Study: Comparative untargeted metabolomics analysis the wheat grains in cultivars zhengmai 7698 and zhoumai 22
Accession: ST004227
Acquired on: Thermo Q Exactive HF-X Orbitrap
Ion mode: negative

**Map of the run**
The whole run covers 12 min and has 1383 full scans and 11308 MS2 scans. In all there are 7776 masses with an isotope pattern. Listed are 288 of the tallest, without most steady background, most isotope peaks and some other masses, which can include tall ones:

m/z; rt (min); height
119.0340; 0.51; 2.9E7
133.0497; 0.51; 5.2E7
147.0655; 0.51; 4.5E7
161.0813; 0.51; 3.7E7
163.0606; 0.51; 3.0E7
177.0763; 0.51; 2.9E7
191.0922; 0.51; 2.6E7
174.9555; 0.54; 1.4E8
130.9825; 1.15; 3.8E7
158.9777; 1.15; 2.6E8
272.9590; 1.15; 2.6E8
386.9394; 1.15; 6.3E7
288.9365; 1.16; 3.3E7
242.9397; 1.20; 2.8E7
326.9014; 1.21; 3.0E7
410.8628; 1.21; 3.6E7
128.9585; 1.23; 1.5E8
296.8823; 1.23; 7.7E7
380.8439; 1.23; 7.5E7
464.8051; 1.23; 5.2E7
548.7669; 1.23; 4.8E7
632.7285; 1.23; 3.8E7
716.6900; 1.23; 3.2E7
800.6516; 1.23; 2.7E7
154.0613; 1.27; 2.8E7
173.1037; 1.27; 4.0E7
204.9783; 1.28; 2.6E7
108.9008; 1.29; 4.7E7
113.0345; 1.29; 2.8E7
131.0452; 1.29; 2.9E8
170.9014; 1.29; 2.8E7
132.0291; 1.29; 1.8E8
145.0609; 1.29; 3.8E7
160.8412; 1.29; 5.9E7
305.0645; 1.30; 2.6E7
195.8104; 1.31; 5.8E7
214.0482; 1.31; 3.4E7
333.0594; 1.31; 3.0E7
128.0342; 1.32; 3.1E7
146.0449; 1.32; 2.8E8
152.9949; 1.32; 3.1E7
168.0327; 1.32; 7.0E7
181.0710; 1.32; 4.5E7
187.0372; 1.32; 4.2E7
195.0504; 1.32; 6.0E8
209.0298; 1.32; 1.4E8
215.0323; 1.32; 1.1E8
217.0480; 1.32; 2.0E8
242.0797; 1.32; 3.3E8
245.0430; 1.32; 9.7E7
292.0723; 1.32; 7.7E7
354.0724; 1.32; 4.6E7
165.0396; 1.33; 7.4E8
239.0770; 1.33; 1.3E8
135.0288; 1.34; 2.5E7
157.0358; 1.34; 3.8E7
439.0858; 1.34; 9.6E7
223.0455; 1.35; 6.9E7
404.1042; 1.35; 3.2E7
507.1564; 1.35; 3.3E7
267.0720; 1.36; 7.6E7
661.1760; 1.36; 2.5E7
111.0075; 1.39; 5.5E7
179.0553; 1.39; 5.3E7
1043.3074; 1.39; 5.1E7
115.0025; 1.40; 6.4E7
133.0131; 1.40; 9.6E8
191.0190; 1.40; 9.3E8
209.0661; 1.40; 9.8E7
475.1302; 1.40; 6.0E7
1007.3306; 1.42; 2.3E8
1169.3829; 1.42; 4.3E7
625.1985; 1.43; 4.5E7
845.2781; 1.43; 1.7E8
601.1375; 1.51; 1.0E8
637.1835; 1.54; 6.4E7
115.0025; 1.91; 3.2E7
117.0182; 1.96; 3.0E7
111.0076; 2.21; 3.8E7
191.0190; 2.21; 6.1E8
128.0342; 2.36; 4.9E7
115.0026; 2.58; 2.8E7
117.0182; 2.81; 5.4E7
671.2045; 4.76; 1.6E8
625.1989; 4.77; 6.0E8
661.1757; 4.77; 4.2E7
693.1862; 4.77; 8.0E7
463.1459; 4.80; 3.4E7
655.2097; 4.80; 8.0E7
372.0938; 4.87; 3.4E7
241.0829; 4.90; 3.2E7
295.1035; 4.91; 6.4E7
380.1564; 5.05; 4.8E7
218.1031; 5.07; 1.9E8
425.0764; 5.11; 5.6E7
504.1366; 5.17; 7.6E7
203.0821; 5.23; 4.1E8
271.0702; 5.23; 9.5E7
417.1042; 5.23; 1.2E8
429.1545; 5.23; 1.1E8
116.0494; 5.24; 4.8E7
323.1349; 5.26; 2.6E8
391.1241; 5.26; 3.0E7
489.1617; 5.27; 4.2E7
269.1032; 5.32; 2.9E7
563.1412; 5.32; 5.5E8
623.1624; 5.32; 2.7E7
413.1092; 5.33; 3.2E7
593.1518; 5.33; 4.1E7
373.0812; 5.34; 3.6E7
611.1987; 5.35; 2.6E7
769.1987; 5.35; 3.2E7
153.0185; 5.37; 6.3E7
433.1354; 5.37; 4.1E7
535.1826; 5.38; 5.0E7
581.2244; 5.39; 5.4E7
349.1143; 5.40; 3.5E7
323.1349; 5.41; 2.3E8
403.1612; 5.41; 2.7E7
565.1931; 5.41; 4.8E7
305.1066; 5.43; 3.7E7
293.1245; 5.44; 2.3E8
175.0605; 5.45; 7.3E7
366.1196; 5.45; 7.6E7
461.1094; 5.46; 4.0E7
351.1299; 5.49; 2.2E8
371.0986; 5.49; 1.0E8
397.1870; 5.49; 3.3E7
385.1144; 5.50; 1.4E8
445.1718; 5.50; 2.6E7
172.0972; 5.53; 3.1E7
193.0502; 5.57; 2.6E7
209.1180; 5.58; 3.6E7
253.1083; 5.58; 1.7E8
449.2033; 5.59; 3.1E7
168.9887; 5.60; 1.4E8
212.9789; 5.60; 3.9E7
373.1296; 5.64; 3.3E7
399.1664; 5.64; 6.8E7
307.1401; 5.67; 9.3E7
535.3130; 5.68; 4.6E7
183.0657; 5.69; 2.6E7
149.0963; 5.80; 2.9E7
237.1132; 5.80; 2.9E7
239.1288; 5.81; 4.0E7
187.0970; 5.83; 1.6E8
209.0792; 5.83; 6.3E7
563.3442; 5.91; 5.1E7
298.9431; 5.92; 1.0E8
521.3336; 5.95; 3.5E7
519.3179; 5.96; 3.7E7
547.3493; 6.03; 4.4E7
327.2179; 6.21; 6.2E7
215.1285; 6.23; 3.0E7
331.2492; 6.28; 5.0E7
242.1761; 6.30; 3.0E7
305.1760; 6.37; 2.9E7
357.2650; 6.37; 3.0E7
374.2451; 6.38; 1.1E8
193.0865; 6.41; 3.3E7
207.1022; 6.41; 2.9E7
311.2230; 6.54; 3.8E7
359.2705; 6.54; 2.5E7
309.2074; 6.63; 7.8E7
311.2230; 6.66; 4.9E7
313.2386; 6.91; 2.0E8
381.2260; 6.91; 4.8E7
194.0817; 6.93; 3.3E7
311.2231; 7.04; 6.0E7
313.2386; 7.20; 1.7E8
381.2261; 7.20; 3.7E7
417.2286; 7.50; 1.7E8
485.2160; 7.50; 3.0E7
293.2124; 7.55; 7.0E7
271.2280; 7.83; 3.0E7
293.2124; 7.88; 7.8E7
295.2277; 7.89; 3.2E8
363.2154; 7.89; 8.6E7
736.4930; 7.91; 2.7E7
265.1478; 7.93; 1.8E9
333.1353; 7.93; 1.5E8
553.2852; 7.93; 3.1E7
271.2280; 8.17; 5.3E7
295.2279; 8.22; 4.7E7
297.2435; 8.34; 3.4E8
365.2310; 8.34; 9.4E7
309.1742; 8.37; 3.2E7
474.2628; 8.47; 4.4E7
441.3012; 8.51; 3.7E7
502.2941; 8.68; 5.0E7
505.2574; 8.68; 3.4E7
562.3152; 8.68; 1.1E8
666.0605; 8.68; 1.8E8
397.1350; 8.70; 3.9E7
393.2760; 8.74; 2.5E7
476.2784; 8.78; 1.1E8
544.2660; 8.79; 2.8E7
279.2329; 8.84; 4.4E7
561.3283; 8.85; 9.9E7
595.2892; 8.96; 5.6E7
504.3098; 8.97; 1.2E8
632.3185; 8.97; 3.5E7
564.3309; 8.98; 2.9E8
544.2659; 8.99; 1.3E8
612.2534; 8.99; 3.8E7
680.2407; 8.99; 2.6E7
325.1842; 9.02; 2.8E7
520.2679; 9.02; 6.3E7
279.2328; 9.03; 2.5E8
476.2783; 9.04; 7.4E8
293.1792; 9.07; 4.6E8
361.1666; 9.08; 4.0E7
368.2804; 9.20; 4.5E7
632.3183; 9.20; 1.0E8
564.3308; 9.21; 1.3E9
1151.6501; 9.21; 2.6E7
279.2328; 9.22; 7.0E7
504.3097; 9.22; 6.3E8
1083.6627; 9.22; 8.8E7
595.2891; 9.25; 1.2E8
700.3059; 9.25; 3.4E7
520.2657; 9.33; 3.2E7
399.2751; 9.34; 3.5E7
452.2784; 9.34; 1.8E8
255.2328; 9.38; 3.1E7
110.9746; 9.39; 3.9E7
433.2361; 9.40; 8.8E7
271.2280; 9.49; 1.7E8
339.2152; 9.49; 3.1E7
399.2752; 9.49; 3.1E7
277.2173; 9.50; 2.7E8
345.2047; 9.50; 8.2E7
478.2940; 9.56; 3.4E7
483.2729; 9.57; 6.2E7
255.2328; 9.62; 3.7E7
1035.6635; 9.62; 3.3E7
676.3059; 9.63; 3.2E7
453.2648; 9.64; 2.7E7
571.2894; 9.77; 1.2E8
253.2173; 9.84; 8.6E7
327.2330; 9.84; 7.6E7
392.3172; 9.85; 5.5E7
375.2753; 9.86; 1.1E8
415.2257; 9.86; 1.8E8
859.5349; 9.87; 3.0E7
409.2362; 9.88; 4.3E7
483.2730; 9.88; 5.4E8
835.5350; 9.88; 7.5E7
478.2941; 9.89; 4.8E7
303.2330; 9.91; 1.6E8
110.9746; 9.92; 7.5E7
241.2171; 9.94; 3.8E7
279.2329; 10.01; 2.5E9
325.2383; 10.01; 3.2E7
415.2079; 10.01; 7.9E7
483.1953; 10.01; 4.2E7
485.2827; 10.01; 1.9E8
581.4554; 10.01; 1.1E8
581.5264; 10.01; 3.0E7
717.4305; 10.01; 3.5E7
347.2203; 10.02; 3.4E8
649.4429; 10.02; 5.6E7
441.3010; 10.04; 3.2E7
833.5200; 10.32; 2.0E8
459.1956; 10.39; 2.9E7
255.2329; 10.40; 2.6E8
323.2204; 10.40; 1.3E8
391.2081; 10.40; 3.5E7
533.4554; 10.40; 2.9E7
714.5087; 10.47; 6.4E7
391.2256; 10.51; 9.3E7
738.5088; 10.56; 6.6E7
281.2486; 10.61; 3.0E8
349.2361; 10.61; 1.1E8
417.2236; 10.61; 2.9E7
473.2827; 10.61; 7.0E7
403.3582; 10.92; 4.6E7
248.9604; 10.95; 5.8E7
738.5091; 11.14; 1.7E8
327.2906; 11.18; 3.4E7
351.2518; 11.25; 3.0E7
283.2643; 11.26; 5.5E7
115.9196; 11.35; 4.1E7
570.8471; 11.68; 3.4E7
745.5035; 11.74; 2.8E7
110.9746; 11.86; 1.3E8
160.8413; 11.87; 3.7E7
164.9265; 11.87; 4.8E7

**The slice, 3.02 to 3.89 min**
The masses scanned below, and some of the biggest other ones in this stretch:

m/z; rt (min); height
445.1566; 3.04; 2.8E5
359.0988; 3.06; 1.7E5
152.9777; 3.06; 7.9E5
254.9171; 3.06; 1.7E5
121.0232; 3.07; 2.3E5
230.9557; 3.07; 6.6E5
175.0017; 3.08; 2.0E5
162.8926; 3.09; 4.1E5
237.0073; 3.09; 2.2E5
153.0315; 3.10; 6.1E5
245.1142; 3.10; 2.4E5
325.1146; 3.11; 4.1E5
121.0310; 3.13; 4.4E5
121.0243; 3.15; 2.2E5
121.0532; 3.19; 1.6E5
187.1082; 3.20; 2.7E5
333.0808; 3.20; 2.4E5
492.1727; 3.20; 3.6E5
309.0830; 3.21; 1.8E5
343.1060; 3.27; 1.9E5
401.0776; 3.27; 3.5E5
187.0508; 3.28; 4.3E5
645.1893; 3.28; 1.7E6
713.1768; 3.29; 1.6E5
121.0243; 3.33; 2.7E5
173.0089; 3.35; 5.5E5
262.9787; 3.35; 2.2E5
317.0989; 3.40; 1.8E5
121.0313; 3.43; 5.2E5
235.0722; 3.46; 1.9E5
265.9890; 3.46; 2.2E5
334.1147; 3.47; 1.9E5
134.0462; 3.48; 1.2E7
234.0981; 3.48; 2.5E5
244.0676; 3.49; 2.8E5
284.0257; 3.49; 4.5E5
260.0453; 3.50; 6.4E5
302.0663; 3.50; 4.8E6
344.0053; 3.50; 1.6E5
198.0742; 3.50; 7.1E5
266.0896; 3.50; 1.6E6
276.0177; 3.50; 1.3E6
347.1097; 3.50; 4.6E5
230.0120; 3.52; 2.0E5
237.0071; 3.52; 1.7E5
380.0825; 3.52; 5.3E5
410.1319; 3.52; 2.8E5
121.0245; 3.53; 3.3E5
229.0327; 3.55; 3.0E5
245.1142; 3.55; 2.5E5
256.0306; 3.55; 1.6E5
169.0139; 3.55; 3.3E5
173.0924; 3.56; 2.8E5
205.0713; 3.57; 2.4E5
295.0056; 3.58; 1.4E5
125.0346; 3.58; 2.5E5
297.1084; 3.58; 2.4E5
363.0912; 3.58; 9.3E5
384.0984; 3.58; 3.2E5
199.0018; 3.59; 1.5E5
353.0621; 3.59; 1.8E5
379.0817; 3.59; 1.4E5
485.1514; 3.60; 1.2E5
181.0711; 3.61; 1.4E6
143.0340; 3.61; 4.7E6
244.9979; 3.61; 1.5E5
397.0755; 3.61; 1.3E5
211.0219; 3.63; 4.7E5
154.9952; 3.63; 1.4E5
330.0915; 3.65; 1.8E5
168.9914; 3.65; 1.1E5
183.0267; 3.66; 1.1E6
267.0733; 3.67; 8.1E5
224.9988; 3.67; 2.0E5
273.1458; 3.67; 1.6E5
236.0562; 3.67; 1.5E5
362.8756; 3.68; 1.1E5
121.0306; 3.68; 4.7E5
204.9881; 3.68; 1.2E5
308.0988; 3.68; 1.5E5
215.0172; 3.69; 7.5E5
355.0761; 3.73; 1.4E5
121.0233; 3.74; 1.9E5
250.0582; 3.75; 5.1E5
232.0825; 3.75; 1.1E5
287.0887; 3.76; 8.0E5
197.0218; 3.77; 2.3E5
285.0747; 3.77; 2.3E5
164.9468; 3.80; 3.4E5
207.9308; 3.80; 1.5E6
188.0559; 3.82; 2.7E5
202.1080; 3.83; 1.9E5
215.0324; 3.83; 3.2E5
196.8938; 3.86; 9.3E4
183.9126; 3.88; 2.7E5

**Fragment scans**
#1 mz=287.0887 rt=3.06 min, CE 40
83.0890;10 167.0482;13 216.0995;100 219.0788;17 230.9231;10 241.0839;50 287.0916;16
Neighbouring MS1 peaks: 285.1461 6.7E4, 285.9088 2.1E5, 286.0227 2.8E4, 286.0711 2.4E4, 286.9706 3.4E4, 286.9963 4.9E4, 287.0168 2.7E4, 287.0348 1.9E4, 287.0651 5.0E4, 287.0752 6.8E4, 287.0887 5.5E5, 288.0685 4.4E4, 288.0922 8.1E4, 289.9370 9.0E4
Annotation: Tentative composition C11H15N2O7-. This scan alone may not settle the call. Some main peaks are unassigned, so the spectrum may be mixed.

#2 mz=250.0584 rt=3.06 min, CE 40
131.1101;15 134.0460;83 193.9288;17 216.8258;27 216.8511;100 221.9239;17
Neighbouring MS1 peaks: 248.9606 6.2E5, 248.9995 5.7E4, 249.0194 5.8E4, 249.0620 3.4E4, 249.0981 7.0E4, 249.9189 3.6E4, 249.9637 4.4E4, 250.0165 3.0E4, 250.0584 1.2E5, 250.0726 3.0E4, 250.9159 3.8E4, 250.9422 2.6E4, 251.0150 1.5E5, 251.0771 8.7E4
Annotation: Tentative composition C9H8N5O4-. This scan alone may not settle the call. Some main peaks are unassigned, so the spectrum may be mixed. The spectrum may be mixed.

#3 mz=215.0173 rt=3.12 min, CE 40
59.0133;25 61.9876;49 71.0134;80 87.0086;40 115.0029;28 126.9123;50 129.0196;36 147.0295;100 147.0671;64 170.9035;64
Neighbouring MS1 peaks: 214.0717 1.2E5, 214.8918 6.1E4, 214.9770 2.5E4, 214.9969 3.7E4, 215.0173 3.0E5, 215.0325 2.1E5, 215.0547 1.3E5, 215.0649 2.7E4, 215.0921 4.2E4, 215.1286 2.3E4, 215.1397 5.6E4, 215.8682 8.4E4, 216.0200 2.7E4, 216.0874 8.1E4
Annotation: Unassigned. The spectrum may be mixed.

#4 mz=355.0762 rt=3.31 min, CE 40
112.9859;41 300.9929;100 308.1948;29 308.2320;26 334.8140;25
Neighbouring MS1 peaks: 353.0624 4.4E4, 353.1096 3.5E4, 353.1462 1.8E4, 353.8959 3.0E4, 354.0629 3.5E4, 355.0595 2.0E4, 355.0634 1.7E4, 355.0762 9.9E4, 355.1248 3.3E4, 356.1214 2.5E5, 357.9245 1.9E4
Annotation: Tentative composition C12H16N2NaO9-. Another ion of the same compound would help confirm this. Some main peaks are unassigned, so the spectrum may be mixed.

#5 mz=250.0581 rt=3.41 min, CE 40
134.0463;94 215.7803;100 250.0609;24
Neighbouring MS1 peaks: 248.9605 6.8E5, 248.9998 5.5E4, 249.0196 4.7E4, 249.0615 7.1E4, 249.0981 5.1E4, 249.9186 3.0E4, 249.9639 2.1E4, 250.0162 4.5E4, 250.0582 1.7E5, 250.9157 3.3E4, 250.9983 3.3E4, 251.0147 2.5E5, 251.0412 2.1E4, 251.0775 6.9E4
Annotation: Tentative composition C9H8N5O4-. This scan alone may not settle the call.

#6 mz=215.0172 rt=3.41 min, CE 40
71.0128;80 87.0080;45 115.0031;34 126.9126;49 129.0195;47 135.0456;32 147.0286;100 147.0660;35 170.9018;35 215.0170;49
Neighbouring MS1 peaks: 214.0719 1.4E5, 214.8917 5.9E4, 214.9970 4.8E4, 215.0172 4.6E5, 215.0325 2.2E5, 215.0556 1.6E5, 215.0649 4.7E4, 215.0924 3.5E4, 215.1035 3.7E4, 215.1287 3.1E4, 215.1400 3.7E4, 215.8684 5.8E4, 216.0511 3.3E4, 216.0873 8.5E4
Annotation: Unassigned. The spectrum may be mixed.

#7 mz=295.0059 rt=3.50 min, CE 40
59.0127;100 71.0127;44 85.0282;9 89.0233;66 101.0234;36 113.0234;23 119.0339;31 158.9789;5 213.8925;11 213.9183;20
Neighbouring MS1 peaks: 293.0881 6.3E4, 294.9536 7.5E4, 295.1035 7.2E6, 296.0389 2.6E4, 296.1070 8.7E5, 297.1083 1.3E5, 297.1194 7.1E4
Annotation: Unknown. The spectrum may be mixed.

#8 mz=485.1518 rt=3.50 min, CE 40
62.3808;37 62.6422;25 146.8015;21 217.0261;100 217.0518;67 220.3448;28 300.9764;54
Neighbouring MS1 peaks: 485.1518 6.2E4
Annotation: Tentative composition C18H29O15-. This scan alone may not settle the call. Some main peaks are unassigned, so the spectrum may be mixed.

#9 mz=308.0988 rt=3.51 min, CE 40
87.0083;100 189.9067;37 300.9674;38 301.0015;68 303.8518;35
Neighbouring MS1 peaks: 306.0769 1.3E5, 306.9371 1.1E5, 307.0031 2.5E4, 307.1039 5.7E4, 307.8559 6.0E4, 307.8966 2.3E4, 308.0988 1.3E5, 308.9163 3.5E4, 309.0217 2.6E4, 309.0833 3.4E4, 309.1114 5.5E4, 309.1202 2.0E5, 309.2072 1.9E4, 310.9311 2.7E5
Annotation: C11H18NO9-; most likely C11H19NO9 as [M-H]-. No structure assigned. Some main peaks are unassigned, so the spectrum may be mixed.

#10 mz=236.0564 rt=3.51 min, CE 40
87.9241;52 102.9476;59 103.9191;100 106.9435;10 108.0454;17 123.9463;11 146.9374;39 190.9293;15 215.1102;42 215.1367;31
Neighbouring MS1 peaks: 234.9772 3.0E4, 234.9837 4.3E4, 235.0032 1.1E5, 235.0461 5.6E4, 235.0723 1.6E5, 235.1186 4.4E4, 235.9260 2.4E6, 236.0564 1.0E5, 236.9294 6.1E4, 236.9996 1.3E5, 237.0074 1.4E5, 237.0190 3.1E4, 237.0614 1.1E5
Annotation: Likely inorganic or metal-containing ion. The spectrum may be mixed.

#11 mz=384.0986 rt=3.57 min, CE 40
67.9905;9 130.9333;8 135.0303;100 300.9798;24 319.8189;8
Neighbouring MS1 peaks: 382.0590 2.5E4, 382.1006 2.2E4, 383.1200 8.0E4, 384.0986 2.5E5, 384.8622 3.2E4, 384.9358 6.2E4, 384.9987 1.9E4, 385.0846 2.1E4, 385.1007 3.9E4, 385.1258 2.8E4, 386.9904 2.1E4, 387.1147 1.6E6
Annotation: Tentative composition C14H18N5O6S-.
Peak formulas, by exact mass:
135.0303 C5H3N4O-
Possible structures for C14H19N5O6S [M-H]- (probability):
44% NC(CCSCC1OC(n2cnc3c(O)ncnc32)C(O)C1O)C(=O)O
56% not listed

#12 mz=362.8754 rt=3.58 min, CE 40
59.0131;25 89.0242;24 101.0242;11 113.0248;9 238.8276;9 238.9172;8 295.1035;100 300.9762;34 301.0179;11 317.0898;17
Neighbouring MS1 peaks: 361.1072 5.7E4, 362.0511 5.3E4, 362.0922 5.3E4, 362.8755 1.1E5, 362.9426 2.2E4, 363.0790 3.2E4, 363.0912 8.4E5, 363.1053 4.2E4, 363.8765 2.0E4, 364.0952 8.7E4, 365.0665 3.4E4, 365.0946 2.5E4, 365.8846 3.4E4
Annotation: No annotation. The spectrum may be mixed.

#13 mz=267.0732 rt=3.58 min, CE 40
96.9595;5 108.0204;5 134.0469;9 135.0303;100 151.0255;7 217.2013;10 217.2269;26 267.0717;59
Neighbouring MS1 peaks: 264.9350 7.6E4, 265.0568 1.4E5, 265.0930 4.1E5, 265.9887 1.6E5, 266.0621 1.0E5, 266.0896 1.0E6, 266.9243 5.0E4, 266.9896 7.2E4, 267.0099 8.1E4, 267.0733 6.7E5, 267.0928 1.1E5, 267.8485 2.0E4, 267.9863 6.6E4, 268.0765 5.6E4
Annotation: Ion formula C10H11N4O5-; adduct and structure open.
Peak formulas, by exact mass:
108.0204 C4H2N3O-
135.0303 C5H3N4O-
151.0255 C5H3N4O2-
267.0717 C10H11N4O5- precursor

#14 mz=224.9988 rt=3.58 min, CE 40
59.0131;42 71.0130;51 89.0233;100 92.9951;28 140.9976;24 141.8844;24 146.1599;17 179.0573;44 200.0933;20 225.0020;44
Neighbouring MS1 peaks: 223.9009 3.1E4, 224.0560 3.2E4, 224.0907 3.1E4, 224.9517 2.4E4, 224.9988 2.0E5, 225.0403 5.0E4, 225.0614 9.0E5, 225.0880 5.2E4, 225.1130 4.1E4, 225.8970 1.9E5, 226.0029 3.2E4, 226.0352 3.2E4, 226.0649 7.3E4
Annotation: Unassigned. The spectrum may be mixed.

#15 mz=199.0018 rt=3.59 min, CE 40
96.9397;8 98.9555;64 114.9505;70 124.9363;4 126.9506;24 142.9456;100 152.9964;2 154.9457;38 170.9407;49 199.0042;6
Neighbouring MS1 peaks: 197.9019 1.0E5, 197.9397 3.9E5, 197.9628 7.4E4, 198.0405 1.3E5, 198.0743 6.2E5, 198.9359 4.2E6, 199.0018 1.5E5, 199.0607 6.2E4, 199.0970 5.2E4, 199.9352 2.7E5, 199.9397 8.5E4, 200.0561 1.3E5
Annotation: Likely inorganic or metal-containing ion. The spectrum may be mixed.

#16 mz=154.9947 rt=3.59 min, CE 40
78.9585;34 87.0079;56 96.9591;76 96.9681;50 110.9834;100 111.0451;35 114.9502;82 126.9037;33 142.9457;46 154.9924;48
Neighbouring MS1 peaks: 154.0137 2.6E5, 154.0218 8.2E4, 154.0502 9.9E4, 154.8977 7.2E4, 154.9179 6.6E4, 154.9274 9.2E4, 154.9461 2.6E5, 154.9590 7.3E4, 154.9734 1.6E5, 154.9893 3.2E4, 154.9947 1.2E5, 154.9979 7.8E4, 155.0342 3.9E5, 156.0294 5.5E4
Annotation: No annotation. The spectrum may be mixed.

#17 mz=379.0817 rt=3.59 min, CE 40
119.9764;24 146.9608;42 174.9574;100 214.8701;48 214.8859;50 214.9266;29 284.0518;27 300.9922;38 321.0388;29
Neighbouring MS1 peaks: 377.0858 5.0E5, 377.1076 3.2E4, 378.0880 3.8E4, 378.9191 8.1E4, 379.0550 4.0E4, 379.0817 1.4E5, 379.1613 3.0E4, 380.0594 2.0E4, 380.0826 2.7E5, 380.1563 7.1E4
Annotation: Likely inorganic or metal-containing ion. The spectrum may be mixed.

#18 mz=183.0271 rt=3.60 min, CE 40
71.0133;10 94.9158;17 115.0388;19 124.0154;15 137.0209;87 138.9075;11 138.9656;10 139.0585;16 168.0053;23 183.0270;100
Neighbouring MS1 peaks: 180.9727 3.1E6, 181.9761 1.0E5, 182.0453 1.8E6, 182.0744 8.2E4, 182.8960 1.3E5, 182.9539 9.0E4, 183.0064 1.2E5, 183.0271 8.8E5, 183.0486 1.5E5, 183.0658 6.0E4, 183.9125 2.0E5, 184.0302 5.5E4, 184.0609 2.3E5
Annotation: Mass differences fit CH2O2 to 137.0209.

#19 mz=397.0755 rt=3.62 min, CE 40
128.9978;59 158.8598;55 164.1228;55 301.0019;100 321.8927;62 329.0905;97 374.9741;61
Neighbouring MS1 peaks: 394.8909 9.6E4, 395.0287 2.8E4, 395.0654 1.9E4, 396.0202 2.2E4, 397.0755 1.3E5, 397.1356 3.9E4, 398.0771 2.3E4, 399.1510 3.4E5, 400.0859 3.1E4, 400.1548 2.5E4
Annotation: Tentative composition C15H18NaO11-. Another ion of the same compound would help confirm this. Some main peaks are unassigned, so the spectrum may be mixed.

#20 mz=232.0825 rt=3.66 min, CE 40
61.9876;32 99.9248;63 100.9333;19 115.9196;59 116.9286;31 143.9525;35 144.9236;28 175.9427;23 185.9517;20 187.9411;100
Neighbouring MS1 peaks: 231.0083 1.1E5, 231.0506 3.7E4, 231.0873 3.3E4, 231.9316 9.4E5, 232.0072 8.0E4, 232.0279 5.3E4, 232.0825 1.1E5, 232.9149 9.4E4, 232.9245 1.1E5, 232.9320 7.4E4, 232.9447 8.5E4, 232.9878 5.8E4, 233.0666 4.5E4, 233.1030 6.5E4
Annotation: Likely inorganic or metal-containing ion. The spectrum may be mixed.

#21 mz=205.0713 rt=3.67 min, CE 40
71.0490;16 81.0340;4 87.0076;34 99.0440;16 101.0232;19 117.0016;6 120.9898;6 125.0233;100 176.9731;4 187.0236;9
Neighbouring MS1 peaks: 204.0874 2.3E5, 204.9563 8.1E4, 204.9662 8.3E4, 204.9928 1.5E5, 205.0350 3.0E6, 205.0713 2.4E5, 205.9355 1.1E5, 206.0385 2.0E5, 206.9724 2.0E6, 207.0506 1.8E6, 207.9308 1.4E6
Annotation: Tentative composition C8H13O6-. The spectrum may be mixed.
Peak formulas, by exact mass:
71.0490 C4H7O-
81.0340 C5H5O-
87.0076 C3H3O3-
99.0440 C5H7O2-
101.0232 C4H5O3-
125.0233 C6H5O3-

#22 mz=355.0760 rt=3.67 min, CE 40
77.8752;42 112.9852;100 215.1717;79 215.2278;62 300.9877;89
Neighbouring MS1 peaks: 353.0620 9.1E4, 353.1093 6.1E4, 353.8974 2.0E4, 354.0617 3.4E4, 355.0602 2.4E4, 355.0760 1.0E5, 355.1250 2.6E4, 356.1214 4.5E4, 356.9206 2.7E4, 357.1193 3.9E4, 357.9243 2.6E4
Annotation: Tentative composition C12H16N2NaO9-. Another ion of the same compound would help confirm this. Some main peaks are unassigned, so the spectrum may be mixed.

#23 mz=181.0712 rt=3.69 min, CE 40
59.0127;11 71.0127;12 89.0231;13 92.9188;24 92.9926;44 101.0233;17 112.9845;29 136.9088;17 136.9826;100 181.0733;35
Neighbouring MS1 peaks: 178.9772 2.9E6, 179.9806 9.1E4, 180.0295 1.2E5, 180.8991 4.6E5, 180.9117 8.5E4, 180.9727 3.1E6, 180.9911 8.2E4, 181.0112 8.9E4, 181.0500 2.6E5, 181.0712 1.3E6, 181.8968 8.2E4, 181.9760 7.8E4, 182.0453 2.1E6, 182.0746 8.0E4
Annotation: Ion formula C6H13O6-; adduct and structure open. This scan alone may not settle the call. Some main peaks are unassigned, so the spectrum may be mixed. The spectrum may be mixed.

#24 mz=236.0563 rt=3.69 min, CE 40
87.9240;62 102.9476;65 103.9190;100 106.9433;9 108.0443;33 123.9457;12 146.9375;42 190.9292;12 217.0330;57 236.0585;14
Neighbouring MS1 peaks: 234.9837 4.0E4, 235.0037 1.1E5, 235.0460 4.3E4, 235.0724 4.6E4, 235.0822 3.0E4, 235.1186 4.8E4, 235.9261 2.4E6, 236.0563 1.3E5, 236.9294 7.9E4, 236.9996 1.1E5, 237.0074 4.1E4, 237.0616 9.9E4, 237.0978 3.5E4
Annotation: Likely inorganic or metal-containing ion. The spectrum may be mixed.

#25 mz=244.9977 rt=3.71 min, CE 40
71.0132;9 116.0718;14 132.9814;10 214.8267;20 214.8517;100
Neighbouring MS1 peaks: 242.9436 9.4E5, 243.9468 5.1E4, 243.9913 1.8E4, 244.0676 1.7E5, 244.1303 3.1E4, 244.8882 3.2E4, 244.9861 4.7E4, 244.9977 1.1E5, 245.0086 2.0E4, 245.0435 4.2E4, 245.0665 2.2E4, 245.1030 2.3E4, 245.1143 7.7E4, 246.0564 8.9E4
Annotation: Likely inorganic or metal-containing ion. The spectrum may be mixed.

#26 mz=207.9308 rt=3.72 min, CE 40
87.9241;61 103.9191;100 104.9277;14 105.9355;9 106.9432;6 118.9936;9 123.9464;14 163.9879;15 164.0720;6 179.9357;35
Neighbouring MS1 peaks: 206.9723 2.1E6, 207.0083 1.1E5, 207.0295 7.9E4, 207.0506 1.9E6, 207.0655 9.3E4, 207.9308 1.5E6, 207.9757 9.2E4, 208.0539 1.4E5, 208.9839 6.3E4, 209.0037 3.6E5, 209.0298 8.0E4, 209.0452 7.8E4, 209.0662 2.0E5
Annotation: Likely inorganic or metal-containing ion.

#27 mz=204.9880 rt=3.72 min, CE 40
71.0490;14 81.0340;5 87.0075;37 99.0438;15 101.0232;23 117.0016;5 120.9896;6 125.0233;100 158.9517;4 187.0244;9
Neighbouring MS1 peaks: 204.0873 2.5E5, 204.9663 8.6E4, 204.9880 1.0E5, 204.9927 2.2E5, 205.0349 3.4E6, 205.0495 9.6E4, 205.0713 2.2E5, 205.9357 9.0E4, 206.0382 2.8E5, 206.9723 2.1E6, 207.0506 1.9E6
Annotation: Unassigned. The spectrum may be mixed.

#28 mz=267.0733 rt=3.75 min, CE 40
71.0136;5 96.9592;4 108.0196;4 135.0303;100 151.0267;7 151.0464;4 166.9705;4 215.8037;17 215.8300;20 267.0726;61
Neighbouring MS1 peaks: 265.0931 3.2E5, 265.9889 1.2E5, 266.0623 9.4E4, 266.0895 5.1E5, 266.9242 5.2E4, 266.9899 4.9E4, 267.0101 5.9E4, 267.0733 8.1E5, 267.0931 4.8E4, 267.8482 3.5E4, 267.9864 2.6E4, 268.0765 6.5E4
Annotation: Ion formula C10H11N4O5-; adduct and structure open. Class: Purine nucleosides.
Peak formulas, by exact mass:
71.0136 C3H3O2-
135.0303 C5H3N4O-
267.0726 C10H11N4O5- precursor

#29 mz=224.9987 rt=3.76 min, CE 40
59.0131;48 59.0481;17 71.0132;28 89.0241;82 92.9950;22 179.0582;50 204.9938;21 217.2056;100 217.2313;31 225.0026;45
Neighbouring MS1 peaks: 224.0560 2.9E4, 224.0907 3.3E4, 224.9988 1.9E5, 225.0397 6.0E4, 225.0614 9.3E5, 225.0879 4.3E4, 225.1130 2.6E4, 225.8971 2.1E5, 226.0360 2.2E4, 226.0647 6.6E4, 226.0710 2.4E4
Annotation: Unassigned. The spectrum may be mixed.

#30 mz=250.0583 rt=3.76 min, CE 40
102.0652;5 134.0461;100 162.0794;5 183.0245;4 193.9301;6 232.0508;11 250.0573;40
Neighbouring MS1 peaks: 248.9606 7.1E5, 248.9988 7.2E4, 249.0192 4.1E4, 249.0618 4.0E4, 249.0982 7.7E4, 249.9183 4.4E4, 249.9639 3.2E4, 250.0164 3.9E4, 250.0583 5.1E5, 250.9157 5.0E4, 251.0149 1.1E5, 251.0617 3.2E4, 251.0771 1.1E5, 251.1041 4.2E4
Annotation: Tentative composition C9H8N5O4-. This scan alone may not settle the call.
Peak formulas, by exact mass:
134.0461 C5H4N5-
250.0573 C9H8N5O4- precursor
Possible structures for C9H9N5O4 [M-H]- (probability):
22% 2-(9H-purin-6-ylamino)butanedioic acid, O=C(O)CC(Nc1ncnc2[nH]cnc12)C(=O)O
7% 2-(6-aminopurin-9-yl)butanedioic acid, Nc1ncnc2c1ncn2C(CC(=O)O)C(=O)O
71% not listed

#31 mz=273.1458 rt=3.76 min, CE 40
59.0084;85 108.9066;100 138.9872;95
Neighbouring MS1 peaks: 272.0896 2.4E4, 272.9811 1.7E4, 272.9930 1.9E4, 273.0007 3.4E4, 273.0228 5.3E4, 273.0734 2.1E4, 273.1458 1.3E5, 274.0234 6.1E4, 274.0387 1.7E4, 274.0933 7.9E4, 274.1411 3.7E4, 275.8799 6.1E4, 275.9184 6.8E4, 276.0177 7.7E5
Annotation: Tentative composition C12H21N2O5-. Some main peaks are unassigned, so the spectrum may be mixed. The spectrum may be mixed.

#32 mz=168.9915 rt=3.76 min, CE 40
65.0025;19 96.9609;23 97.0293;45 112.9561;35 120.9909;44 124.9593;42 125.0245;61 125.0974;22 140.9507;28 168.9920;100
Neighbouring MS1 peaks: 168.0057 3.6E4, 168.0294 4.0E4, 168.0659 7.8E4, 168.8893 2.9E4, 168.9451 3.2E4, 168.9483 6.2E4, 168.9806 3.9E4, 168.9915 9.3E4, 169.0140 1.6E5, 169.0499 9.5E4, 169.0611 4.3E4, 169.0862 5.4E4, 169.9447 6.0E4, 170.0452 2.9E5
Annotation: No confident match or formula. The spectrum may be mixed.

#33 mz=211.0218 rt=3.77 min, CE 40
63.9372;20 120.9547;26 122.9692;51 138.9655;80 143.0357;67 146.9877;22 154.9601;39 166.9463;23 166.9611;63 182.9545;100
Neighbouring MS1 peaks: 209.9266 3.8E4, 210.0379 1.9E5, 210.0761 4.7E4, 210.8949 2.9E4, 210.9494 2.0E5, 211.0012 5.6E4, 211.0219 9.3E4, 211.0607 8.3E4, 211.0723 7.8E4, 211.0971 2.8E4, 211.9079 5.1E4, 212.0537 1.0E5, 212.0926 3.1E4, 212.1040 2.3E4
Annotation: Likely inorganic or metal-containing ion. The spectrum may be mixed.

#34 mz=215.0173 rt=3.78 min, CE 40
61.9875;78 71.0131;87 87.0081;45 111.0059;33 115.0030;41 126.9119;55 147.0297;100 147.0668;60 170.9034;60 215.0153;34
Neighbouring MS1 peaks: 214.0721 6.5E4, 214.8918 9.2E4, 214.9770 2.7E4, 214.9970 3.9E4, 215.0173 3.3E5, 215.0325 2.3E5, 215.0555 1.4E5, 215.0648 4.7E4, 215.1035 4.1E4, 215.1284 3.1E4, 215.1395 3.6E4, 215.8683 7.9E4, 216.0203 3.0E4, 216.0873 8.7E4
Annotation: Unknown. The spectrum may be mixed.

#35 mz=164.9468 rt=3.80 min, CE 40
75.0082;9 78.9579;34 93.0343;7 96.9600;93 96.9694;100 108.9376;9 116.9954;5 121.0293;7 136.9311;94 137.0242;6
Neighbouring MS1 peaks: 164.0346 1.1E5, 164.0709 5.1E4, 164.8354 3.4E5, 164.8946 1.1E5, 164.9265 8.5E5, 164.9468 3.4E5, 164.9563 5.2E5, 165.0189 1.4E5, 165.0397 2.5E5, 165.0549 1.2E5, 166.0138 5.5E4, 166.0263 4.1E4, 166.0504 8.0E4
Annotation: Likely inorganic or metal-containing ion. The spectrum may be mixed.

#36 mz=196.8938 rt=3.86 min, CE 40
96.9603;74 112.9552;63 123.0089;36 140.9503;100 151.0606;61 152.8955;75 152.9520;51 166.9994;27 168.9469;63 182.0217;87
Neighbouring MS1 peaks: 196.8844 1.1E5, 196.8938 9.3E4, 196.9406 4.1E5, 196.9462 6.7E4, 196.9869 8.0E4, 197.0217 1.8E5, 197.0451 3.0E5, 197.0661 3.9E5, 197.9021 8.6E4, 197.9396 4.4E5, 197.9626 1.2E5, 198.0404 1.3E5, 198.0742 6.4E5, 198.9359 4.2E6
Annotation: Likely inorganic or metal-containing ion. The spectrum may be mixed.

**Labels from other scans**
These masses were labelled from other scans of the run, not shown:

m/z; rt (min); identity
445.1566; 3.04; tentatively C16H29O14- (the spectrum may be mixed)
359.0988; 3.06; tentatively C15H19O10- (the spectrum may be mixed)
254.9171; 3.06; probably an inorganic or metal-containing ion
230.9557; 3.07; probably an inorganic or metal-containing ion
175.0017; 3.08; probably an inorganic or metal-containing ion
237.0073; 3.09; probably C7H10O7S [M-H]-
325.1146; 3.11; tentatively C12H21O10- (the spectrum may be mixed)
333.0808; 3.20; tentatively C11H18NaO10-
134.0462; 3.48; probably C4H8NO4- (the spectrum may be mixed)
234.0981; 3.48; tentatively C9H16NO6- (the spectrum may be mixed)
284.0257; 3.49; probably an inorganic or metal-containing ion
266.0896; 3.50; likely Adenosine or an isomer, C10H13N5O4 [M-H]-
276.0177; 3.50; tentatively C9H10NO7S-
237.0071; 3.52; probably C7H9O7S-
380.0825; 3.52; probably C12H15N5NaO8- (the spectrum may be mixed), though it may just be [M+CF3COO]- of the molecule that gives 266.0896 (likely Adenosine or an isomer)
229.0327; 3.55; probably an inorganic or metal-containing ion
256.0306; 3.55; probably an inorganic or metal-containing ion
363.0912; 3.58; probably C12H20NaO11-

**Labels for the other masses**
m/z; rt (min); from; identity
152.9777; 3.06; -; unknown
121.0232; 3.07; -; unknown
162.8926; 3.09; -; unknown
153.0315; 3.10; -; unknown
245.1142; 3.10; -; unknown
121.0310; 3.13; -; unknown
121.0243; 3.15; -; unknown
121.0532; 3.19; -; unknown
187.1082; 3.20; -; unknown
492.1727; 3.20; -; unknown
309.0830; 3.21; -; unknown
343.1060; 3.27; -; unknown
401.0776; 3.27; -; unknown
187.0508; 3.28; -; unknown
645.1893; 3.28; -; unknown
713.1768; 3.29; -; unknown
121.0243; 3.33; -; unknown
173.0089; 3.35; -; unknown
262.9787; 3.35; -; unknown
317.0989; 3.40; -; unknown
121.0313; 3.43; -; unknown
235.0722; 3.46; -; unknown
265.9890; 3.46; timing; probably [M+Cl]- of the molecule that gives 276.0177 (tentatively C8H9NO5S)
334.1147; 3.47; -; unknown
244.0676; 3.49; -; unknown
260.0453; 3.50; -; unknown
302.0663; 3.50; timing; probably [M+Cl]- of the molecule that gives 266.0896 (likely Adenosine or an isomer)
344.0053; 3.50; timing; probably [M+HCOO+HCOONa]- of the molecule that gives 276.0177 (tentatively C8H9NO5S)
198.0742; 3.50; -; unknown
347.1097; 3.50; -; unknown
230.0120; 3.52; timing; probably [M-H]- of the molecule that gives 276.0177 (tentatively C8H9NO5S)
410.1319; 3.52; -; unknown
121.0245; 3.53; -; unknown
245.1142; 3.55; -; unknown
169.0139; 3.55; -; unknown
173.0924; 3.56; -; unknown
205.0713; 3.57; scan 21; tentatively C8H13O6- (the spectrum may be mixed)
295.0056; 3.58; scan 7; unknown
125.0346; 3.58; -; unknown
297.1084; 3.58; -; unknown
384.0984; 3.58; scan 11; tentatively C14H18N5O6S-
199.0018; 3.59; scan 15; probably an inorganic or metal-containing ion
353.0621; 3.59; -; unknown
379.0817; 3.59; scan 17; probably an inorganic or metal-containing ion
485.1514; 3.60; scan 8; tentatively C18H29O15- (the spectrum may be mixed)
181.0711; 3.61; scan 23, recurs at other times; probably C6H13O6- (the spectrum may be mixed) (perhaps background, or a peak's tail)
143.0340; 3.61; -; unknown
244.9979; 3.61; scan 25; probably an inorganic or metal-containing ion
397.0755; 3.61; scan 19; tentatively C15H18NaO11- (the spectrum may be mixed)
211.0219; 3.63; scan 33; probably an inorganic or metal-containing ion
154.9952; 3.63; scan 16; unknown
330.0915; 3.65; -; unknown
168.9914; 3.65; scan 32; unknown
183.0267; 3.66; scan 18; unknown
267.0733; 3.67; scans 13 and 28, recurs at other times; C10H11N4O5- (perhaps background, or a peak's tail)
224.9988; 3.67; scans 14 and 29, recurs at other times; unknown (perhaps background, or a peak's tail)
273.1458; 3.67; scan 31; tentatively C12H21N2O5- (the spectrum may be mixed)
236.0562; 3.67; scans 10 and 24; probably an inorganic or metal-containing ion
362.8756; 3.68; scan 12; unknown
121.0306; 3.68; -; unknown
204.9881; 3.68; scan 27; unknown
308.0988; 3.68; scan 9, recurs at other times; probably C11H19NO9 [M-H]- (the spectrum may be mixed) (perhaps background, or a peak's tail)
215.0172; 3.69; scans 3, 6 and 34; unknown
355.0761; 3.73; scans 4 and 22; tentatively C12H16N2NaO9- (the spectrum may be mixed)
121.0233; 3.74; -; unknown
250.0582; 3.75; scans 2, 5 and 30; tentatively C9H8N5O4- (the spectrum may be mixed)
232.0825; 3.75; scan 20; probably an inorganic or metal-containing ion
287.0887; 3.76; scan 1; tentatively C11H15N2O7- (the spectrum may be mixed)
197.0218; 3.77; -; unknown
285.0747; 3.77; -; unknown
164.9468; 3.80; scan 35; probably an inorganic or metal-containing ion
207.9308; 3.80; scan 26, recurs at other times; probably an inorganic or metal-containing ion (perhaps background, or a peak's tail)
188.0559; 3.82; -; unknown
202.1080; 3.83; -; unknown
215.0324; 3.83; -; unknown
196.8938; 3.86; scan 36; probably an inorganic or metal-containing ion
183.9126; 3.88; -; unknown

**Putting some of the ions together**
- At 3.50 min, 2 masses probably come from one molecule, likely Adenosine or an isomer (C10H13N5O4): 266.0896 [M-H]- and 302.0663 [M+Cl]-.
- At 3.50 min, 4 masses probably come from one molecule, C8H9NO5S: 276.0177 [M+HCOO]-, 230.0120 [M-H]-, 265.9890 [M+Cl]- and 344.0053 [M+HCOO+HCOONa]-.